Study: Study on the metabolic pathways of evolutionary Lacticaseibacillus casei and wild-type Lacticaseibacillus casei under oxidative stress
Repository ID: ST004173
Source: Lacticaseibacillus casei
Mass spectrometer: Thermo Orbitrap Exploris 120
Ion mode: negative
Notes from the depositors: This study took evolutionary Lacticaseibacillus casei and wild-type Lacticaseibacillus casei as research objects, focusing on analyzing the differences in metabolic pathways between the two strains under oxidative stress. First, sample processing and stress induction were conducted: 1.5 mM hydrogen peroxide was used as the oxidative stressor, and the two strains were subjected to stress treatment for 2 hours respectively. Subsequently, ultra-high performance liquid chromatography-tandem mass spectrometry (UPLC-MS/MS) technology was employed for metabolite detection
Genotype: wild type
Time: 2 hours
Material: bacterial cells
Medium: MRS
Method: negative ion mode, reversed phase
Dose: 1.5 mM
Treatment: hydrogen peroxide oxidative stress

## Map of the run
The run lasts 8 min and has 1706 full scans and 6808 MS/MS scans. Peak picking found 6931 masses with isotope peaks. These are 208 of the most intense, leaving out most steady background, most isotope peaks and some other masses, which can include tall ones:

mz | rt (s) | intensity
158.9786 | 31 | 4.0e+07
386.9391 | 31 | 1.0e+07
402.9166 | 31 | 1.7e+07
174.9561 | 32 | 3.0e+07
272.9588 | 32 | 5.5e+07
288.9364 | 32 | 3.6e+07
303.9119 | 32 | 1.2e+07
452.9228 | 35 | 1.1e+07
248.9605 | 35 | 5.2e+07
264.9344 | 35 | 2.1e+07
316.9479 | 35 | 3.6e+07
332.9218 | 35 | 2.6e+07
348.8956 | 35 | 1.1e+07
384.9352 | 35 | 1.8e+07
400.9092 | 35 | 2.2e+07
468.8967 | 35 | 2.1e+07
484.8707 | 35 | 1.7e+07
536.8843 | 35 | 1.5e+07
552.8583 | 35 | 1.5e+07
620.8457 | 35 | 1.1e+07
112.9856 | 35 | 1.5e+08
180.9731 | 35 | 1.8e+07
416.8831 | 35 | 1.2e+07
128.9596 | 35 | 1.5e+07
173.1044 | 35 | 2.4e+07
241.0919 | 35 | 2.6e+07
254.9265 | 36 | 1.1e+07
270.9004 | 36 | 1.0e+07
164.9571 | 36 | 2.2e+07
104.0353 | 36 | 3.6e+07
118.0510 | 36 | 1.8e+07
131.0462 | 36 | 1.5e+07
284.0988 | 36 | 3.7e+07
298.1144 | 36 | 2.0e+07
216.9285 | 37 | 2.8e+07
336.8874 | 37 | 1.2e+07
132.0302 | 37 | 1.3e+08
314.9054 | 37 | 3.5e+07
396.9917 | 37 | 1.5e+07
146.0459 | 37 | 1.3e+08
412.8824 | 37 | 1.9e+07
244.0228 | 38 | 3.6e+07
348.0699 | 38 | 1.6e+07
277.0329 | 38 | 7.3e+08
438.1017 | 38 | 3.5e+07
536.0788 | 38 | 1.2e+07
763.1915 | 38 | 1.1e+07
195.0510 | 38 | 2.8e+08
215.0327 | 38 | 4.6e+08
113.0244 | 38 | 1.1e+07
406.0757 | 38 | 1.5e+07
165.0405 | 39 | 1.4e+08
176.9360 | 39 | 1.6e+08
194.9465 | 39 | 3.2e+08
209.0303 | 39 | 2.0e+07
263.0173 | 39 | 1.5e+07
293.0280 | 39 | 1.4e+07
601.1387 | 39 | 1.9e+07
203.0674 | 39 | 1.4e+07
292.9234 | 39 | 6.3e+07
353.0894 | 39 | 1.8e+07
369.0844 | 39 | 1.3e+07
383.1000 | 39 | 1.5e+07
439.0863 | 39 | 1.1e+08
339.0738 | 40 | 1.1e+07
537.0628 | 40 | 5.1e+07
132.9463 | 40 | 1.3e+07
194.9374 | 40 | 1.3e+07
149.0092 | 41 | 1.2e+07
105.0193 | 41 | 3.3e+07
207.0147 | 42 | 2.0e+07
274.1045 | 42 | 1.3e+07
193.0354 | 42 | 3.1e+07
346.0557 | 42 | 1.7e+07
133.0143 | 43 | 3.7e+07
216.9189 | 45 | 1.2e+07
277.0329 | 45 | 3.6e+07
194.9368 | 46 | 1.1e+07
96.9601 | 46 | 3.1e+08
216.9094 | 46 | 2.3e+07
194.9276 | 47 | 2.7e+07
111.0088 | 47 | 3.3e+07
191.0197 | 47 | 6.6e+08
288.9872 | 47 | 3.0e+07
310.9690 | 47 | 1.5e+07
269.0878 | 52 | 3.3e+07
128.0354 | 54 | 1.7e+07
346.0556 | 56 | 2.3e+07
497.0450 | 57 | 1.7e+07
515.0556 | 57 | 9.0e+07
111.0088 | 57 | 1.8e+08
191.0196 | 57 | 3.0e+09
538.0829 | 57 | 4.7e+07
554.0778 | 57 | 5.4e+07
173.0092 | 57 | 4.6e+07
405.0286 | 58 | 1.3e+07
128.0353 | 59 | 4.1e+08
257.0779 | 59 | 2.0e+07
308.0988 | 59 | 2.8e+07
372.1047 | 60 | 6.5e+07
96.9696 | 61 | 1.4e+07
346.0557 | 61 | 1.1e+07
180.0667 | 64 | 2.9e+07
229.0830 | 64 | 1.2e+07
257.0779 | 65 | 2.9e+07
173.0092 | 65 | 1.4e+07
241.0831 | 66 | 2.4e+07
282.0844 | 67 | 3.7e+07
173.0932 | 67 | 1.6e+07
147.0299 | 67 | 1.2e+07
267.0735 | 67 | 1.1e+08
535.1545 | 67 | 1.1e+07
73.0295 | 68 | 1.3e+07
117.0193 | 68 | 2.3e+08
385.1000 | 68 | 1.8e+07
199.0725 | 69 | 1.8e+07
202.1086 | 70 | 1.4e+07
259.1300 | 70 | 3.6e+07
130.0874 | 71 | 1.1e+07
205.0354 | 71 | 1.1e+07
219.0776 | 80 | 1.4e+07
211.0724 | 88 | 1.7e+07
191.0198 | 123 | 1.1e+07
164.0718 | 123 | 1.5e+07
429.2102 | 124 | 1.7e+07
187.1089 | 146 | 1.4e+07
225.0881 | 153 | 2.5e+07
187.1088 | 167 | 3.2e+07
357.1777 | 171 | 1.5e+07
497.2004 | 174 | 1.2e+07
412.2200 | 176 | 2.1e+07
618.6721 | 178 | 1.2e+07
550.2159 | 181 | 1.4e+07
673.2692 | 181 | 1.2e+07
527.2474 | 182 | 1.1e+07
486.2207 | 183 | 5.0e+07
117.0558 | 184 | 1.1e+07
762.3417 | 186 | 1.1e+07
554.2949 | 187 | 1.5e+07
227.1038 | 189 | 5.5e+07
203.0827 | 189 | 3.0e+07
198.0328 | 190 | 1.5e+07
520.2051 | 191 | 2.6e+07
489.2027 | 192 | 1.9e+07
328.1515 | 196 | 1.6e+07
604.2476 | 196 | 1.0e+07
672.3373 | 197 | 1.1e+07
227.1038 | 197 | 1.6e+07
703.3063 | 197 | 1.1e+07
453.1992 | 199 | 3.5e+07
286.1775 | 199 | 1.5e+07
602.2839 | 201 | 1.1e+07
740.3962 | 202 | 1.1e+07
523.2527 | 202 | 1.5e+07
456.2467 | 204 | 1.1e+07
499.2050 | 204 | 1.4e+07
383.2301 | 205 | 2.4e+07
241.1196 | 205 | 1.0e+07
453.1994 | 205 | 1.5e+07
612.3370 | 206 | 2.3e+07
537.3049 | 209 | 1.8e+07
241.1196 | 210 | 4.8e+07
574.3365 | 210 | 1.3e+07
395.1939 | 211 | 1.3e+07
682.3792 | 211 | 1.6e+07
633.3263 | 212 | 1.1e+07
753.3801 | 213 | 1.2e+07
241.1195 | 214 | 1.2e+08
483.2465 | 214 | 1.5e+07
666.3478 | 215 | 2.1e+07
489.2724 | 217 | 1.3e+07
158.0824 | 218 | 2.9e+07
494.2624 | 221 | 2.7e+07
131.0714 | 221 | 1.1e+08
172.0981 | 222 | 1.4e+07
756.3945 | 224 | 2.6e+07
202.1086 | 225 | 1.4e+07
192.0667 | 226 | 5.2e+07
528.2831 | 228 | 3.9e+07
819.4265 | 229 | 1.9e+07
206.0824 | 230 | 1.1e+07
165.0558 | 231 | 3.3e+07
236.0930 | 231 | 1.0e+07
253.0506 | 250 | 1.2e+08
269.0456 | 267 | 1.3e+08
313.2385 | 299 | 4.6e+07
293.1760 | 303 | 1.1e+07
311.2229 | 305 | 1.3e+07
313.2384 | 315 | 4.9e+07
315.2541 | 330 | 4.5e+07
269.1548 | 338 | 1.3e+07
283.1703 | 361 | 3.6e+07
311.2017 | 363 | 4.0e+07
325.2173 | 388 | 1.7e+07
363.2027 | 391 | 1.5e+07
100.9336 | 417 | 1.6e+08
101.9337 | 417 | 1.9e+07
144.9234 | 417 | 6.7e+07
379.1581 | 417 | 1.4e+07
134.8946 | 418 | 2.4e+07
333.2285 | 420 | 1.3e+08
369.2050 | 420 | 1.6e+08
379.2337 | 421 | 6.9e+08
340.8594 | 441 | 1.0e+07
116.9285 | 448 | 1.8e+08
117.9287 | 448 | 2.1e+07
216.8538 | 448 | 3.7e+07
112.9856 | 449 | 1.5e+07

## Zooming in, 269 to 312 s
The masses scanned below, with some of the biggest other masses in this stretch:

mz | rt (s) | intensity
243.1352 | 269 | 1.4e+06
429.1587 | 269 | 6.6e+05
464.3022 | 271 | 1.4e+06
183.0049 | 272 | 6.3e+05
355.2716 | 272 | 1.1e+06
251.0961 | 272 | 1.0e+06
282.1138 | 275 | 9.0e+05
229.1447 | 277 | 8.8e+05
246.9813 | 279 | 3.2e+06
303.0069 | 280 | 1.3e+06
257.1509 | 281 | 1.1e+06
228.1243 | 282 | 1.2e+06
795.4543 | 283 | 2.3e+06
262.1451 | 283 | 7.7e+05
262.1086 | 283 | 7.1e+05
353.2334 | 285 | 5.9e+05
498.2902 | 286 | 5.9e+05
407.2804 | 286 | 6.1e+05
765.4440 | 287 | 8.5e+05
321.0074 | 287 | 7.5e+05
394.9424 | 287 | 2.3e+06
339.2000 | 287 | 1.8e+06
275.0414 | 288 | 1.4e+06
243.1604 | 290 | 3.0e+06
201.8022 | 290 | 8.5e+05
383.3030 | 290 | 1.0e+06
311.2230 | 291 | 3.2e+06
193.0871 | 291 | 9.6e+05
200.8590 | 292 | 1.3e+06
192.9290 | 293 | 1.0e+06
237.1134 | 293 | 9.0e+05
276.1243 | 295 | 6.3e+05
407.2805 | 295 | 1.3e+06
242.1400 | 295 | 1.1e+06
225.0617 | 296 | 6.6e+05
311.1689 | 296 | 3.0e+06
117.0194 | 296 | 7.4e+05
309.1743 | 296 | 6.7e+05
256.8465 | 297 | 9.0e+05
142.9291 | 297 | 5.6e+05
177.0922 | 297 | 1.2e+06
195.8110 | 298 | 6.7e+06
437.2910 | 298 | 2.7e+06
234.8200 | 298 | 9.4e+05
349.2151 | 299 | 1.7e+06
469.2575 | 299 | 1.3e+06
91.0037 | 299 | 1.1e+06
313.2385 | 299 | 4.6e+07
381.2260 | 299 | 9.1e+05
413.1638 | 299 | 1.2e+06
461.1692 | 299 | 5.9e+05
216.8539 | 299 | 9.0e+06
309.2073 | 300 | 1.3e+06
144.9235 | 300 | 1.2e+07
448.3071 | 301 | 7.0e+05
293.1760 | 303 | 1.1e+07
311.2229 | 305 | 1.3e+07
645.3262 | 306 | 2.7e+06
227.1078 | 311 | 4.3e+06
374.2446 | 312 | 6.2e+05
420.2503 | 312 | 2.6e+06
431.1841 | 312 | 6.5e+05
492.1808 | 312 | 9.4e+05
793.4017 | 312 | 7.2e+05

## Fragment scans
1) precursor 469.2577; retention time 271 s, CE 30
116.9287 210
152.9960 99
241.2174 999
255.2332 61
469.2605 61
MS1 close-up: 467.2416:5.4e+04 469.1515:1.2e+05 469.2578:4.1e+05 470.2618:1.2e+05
Lipid: LPG 15:0 (C21H43O9P, [M-H]-).
Annotated peaks:
  469.2605 = C21H42O9P- (precursor)
  241.2174 = C15H29O2-
  152.9960 = C3H6O5P-

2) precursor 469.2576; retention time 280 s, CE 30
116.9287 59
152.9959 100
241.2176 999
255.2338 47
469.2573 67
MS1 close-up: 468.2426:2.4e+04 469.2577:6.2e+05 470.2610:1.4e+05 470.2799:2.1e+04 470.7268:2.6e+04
Level 3: LPG 15:0 | C21H43O9P | [M-H]-.
Annotated peaks:
  469.2573 = C21H42O9P- (precursor)
  241.2176 = C15H29O2-
  152.9959 = C3H6O5P-

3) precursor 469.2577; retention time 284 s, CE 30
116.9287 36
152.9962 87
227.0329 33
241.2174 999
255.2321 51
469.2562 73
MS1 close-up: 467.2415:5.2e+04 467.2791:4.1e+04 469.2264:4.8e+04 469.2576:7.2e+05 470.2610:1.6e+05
Fragments are those of a lysophosphatidylglycerol. Mass fits LPG 15:0, C21H43O9P, as [M-H]-.
Annotated peaks:
  469.2562 = C21H42O9P- (precursor)
  241.2174 = C15H29O2-
  152.9962 = C3H6O5P-

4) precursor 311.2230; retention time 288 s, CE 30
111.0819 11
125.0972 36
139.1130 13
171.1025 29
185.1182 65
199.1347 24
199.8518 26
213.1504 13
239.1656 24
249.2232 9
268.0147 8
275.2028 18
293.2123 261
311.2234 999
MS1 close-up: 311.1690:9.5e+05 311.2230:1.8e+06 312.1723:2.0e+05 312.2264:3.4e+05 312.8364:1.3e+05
Ion formula C18H31O4-; adduct and structure open. Confidence 1.00. Likely class: Fatty Acyls.
Annotated peaks:
  311.2234 = C18H31O4- (precursor)
  293.2123 = C18H29O3-
  239.1656 = C14H23O3-
  213.1504 = C12H21O3-
  199.1347 = C11H19O3-
  185.1182 = C10H17O3-
  171.1025 = C9H15O3-
  139.1130 = C9H15O-
  125.0972 = C8H13O-
  111.0819 = C7H11O-

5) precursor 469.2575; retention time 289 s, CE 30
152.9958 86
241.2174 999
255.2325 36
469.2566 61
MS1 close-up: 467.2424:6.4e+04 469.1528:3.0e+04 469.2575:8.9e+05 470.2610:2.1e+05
[M-H]- of LPG 15:0, C21H43O9P (rule-based lipid annotation). Branching and the place of the chain on the backbone are not determined.
Annotated peaks:
  469.2566 = C21H42O9P- (precursor)
  241.2174 = C15H29O2-
  152.9958 = C3H6O5P-

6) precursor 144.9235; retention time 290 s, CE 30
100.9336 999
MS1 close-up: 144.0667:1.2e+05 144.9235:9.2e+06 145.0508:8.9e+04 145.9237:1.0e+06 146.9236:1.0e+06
Likely inorganic or metal-containing ion. A better scan would help confirm this. Confidence 0.78.

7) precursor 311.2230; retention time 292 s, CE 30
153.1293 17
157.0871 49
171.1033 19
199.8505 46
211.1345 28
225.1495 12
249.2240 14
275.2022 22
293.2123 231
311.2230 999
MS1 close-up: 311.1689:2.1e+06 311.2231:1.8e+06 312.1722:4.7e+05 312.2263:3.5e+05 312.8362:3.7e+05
Ion formula C18H31O4-; adduct and structure open. Confidence 1.00. Likely class: Fatty Acyls.
Annotated peaks:
  311.2230 = C18H31O4- (precursor)
  293.2123 = C18H29O3-
  275.2022 = C18H27O2-
  225.1495 = C13H21O3-
  211.1345 = C12H19O3-
  171.1033 = C9H15O3-
  157.0871 = C8H13O3-
  153.1293 = C10H17O-

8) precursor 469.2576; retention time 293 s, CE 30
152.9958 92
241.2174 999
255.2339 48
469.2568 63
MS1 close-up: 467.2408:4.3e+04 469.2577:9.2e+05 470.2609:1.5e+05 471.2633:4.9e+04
Lipid: LPG 15:0 (C21H43O9P, [M-H]-).
Annotated peaks:
  469.2568 = C21H42O9P- (precursor)
  241.2174 = C15H29O2-
  152.9958 = C3H6O5P-

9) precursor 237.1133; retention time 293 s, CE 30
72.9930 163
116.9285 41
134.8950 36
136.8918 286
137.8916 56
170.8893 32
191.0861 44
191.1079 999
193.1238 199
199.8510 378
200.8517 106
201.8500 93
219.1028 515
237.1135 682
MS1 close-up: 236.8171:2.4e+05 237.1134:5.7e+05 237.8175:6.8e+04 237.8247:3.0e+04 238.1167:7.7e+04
Ion formula C13H17O4-; adduct and structure open. Confidence 1.00.
Annotated peaks:
  237.1135 = C13H17O4- (precursor)
  219.1028 = C13H15O3-
  193.1238 = C12H17O2-
  191.1079 = C12H15O2-
  72.9930 = C2HO3-

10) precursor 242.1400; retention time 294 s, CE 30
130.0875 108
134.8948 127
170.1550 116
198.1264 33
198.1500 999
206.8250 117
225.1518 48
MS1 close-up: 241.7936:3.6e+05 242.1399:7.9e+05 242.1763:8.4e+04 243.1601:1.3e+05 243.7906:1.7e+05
Neutral losses: CO2 to 198.1500. Candidate ion formulas, none certain: C12H20NO4-, score 0.80. If right, neutral C12H21NO4, [M-H]-. Assuming C12H20NO4-: assigned product ions: 198.1500 C11H20NO2-, 170.1550 C10H20NO-, 130.0875 C6H12NO2-. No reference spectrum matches.

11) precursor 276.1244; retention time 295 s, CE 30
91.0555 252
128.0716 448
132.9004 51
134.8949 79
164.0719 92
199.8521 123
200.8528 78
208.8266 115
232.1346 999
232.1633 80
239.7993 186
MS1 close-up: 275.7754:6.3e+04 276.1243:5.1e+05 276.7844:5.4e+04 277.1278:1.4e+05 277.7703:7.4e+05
Ion C15H18NO4-, likely [M-H]- of C15H19NO4; structure open. Confidence 0.99. Likely class: Carboxylic acids and derivatives.
Possible structures for C15H19NO4 [M-H]- (probability):
  CC(C)CC(=O)C(=O)NC(Cc1ccccc1)C(=O)O (in silico): 14%
  CCC(C)C(=O)C(=O)NC(Cc1ccccc1)C(=O)O (in silico): 4%
  other: 82%
Annotated peaks:
  232.1346 = C14H18NO2-
  164.0719 = C9H10NO2-
  128.0716 = C6H10NO2-
  91.0555 = C7H7-

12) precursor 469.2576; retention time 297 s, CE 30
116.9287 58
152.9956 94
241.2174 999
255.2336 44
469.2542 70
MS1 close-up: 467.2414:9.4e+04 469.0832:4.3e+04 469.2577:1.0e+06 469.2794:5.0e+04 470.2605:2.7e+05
Lipid: LPG 15:0 (C21H43O9P, [M-H]-). The spectrum gives chain length, not branching or attachment site.
Annotated peaks:
  469.2542 = C21H42O9P- (precursor)
  241.2174 = C15H29O2-
  152.9956 = C3H6O5P-

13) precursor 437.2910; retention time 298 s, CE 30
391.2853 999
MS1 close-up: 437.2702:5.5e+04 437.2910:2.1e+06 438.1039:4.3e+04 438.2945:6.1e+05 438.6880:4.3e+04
Ion formula C25H41O6-; adduct and structure open. Confidence 1.00. Likely class: Steroids and steroid derivatives.
Annotated peaks:
  391.2853 = C24H39O4-

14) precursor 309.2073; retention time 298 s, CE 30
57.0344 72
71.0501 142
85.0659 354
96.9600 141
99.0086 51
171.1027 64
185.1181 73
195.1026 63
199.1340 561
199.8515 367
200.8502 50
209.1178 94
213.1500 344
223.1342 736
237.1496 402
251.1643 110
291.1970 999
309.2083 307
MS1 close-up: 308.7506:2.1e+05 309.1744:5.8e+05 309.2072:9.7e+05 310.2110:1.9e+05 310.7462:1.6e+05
Ion C18H29O4-, likely [M-H]- of C18H30O4; structure open. Confidence 0.96.
Annotated peaks:
  309.2083 = C18H29O4- (precursor)
  291.1970 = C18H27O3-
  237.1496 = C14H21O3-
  223.1342 = C13H19O3-
  213.1500 = C12H21O3-
  209.1178 = C12H17O3-
  199.1340 = C11H19O3-
  195.1026 = C11H15O3-
  185.1181 = C10H17O3-
  171.1027 = C9H15O3-
  99.0086 = C4H3O3-
  85.0659 = C5H9O-
  71.0501 = C4H7O-
  57.0344 = C3H5O-

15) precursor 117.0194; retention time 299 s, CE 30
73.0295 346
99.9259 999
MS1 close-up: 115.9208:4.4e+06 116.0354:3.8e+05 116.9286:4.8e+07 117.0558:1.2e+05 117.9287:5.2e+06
Ion formula C4H5O4-; adduct and structure open. The spectrum may be mixed.

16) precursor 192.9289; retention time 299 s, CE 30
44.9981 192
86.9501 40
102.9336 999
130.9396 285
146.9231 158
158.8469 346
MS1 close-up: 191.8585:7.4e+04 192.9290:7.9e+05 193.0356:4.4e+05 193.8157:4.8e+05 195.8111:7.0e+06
Likely inorganic or metal-containing ion. Confidence 0.80.

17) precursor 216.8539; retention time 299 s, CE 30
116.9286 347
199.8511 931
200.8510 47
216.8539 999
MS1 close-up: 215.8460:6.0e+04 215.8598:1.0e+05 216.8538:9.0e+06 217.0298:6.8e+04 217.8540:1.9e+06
Likely inorganic or metal-containing ion. Confidence 0.80.

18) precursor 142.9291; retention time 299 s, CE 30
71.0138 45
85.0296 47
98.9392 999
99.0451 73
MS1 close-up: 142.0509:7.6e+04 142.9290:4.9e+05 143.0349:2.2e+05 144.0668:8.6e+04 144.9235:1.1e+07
Likely inorganic or metal-containing ion. Confidence 0.80.

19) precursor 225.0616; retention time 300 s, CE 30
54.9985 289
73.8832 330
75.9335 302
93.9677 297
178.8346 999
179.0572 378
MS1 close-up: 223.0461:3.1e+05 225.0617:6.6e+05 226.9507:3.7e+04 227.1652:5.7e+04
Tentative composition C7H13O8-. Some main peaks are unassigned, so the spectrum may be mixed.

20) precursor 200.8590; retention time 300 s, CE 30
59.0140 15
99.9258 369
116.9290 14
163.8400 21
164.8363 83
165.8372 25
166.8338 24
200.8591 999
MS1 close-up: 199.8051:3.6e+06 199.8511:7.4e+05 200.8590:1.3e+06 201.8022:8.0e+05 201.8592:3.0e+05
Likely inorganic or metal-containing ion. Confidence 0.80.

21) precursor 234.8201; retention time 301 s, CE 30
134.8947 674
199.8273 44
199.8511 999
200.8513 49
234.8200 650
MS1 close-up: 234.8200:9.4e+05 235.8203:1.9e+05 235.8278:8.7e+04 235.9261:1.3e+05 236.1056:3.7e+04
Likely inorganic or metal-containing ion. Confidence 0.80.

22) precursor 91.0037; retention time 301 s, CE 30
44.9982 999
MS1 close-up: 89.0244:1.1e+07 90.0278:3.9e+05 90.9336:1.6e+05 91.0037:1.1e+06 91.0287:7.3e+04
Ion formula C2H3O4-; adduct and structure open. A better scan would help confirm this. Confidence 0.95.
Annotated peaks:
  44.9982 = CHO2-

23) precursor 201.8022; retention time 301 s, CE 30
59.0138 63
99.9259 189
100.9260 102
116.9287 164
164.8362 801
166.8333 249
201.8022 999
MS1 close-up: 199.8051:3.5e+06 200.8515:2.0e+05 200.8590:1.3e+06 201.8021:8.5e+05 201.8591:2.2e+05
Likely inorganic or metal-containing ion. Confidence 0.80.

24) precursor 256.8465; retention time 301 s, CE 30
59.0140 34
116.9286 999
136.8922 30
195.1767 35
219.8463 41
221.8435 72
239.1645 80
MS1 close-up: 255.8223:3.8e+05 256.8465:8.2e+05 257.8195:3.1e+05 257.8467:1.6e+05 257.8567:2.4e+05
Likely inorganic or metal-containing ion. Confidence 0.80.

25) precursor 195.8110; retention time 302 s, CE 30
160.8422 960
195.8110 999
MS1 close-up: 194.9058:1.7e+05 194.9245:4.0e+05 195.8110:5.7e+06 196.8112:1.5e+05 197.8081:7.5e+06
Likely inorganic or metal-containing ion. Confidence 0.80.

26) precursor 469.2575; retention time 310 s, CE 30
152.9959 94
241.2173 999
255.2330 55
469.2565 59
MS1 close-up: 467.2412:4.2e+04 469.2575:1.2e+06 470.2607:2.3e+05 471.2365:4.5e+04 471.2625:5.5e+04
lysophosphatidylglycerol; LPG 15:0; C21H43O9P; [M-H]-.
Annotated peaks:
  469.2565 = C21H42O9P- (precursor)
  241.2173 = C15H29O2-
  152.9959 = C3H6O5P-

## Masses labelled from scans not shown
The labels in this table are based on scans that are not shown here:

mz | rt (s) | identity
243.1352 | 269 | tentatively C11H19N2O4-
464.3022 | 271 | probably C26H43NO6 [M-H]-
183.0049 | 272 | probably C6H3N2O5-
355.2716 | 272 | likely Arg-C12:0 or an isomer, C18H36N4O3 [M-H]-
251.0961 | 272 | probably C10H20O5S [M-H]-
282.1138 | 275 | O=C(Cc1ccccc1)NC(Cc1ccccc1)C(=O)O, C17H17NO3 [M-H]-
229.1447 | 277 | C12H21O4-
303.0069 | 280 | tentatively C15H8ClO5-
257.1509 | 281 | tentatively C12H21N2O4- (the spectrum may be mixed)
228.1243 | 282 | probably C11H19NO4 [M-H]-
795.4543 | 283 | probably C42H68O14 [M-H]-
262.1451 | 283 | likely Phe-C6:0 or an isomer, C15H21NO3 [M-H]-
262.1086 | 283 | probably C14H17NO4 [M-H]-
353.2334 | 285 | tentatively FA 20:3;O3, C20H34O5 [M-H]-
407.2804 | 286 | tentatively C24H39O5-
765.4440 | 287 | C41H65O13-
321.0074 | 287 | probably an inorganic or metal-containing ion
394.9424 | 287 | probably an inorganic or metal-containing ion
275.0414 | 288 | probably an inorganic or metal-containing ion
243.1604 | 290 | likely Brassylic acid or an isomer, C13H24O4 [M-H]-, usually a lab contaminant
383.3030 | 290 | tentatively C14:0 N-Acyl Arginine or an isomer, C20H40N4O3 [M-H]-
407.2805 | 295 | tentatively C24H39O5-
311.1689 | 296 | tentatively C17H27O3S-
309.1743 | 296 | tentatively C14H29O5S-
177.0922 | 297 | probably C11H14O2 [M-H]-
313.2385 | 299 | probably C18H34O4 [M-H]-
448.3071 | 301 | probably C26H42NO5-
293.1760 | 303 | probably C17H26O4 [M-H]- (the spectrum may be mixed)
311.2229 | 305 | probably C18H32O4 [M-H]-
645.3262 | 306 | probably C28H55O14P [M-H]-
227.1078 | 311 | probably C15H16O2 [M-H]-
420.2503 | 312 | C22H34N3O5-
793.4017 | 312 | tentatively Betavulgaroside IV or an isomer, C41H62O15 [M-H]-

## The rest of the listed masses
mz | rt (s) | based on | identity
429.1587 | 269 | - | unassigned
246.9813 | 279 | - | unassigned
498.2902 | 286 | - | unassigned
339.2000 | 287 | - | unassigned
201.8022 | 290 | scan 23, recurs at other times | probably an inorganic or metal-containing ion (perhaps background, or a peak's tail)
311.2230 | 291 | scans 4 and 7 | C18H31O4-
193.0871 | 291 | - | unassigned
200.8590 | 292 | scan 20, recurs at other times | probably an inorganic or metal-containing ion (perhaps background, or a peak's tail)
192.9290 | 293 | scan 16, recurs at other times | probably an inorganic or metal-containing ion (perhaps background, or a peak's tail)
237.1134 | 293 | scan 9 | C13H17O4-
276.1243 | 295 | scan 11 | probably C15H19NO4 [M-H]-
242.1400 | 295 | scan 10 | unassigned
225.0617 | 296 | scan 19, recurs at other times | tentatively C7H13O8- (the spectrum may be mixed) (perhaps background, or a peak's tail)
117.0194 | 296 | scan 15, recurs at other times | probably C4H5O4- (the spectrum may be mixed) (perhaps background, or a peak's tail)
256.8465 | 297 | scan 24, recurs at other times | probably an inorganic or metal-containing ion (perhaps background, or a peak's tail)
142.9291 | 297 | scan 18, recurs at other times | probably an inorganic or metal-containing ion (perhaps background, or a peak's tail)
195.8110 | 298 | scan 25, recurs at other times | probably an inorganic or metal-containing ion (perhaps background, or a peak's tail)
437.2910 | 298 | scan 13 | C25H41O6-
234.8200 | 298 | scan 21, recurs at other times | probably an inorganic or metal-containing ion (perhaps background, or a peak's tail)
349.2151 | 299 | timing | probably [M+Cl]- of the molecule that gives 313.2385 (C18H34O4)
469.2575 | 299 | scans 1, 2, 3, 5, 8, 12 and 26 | LPG 15:0, C21H43O9P [M-H]-
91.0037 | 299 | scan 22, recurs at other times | probably C2H3O4- (perhaps background, or a peak's tail)
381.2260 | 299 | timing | probably [M-H+HCOONa]- of the molecule that gives 313.2385 (C18H34O4)
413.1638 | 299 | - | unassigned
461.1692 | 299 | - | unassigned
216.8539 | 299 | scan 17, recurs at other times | probably an inorganic or metal-containing ion (perhaps background, or a peak's tail)
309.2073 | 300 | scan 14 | probably C18H30O4 [M-H]-
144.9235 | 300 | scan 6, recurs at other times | probably an inorganic or metal-containing ion (perhaps background, or a peak's tail)
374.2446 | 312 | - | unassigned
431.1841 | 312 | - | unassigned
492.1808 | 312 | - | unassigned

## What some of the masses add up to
- At 299 s, 3 masses probably come from one molecule, C18H34O4: 313.2385 [M-H]-, 349.2151 [M+Cl]- and 381.2260 [M-H+HCOONa]-.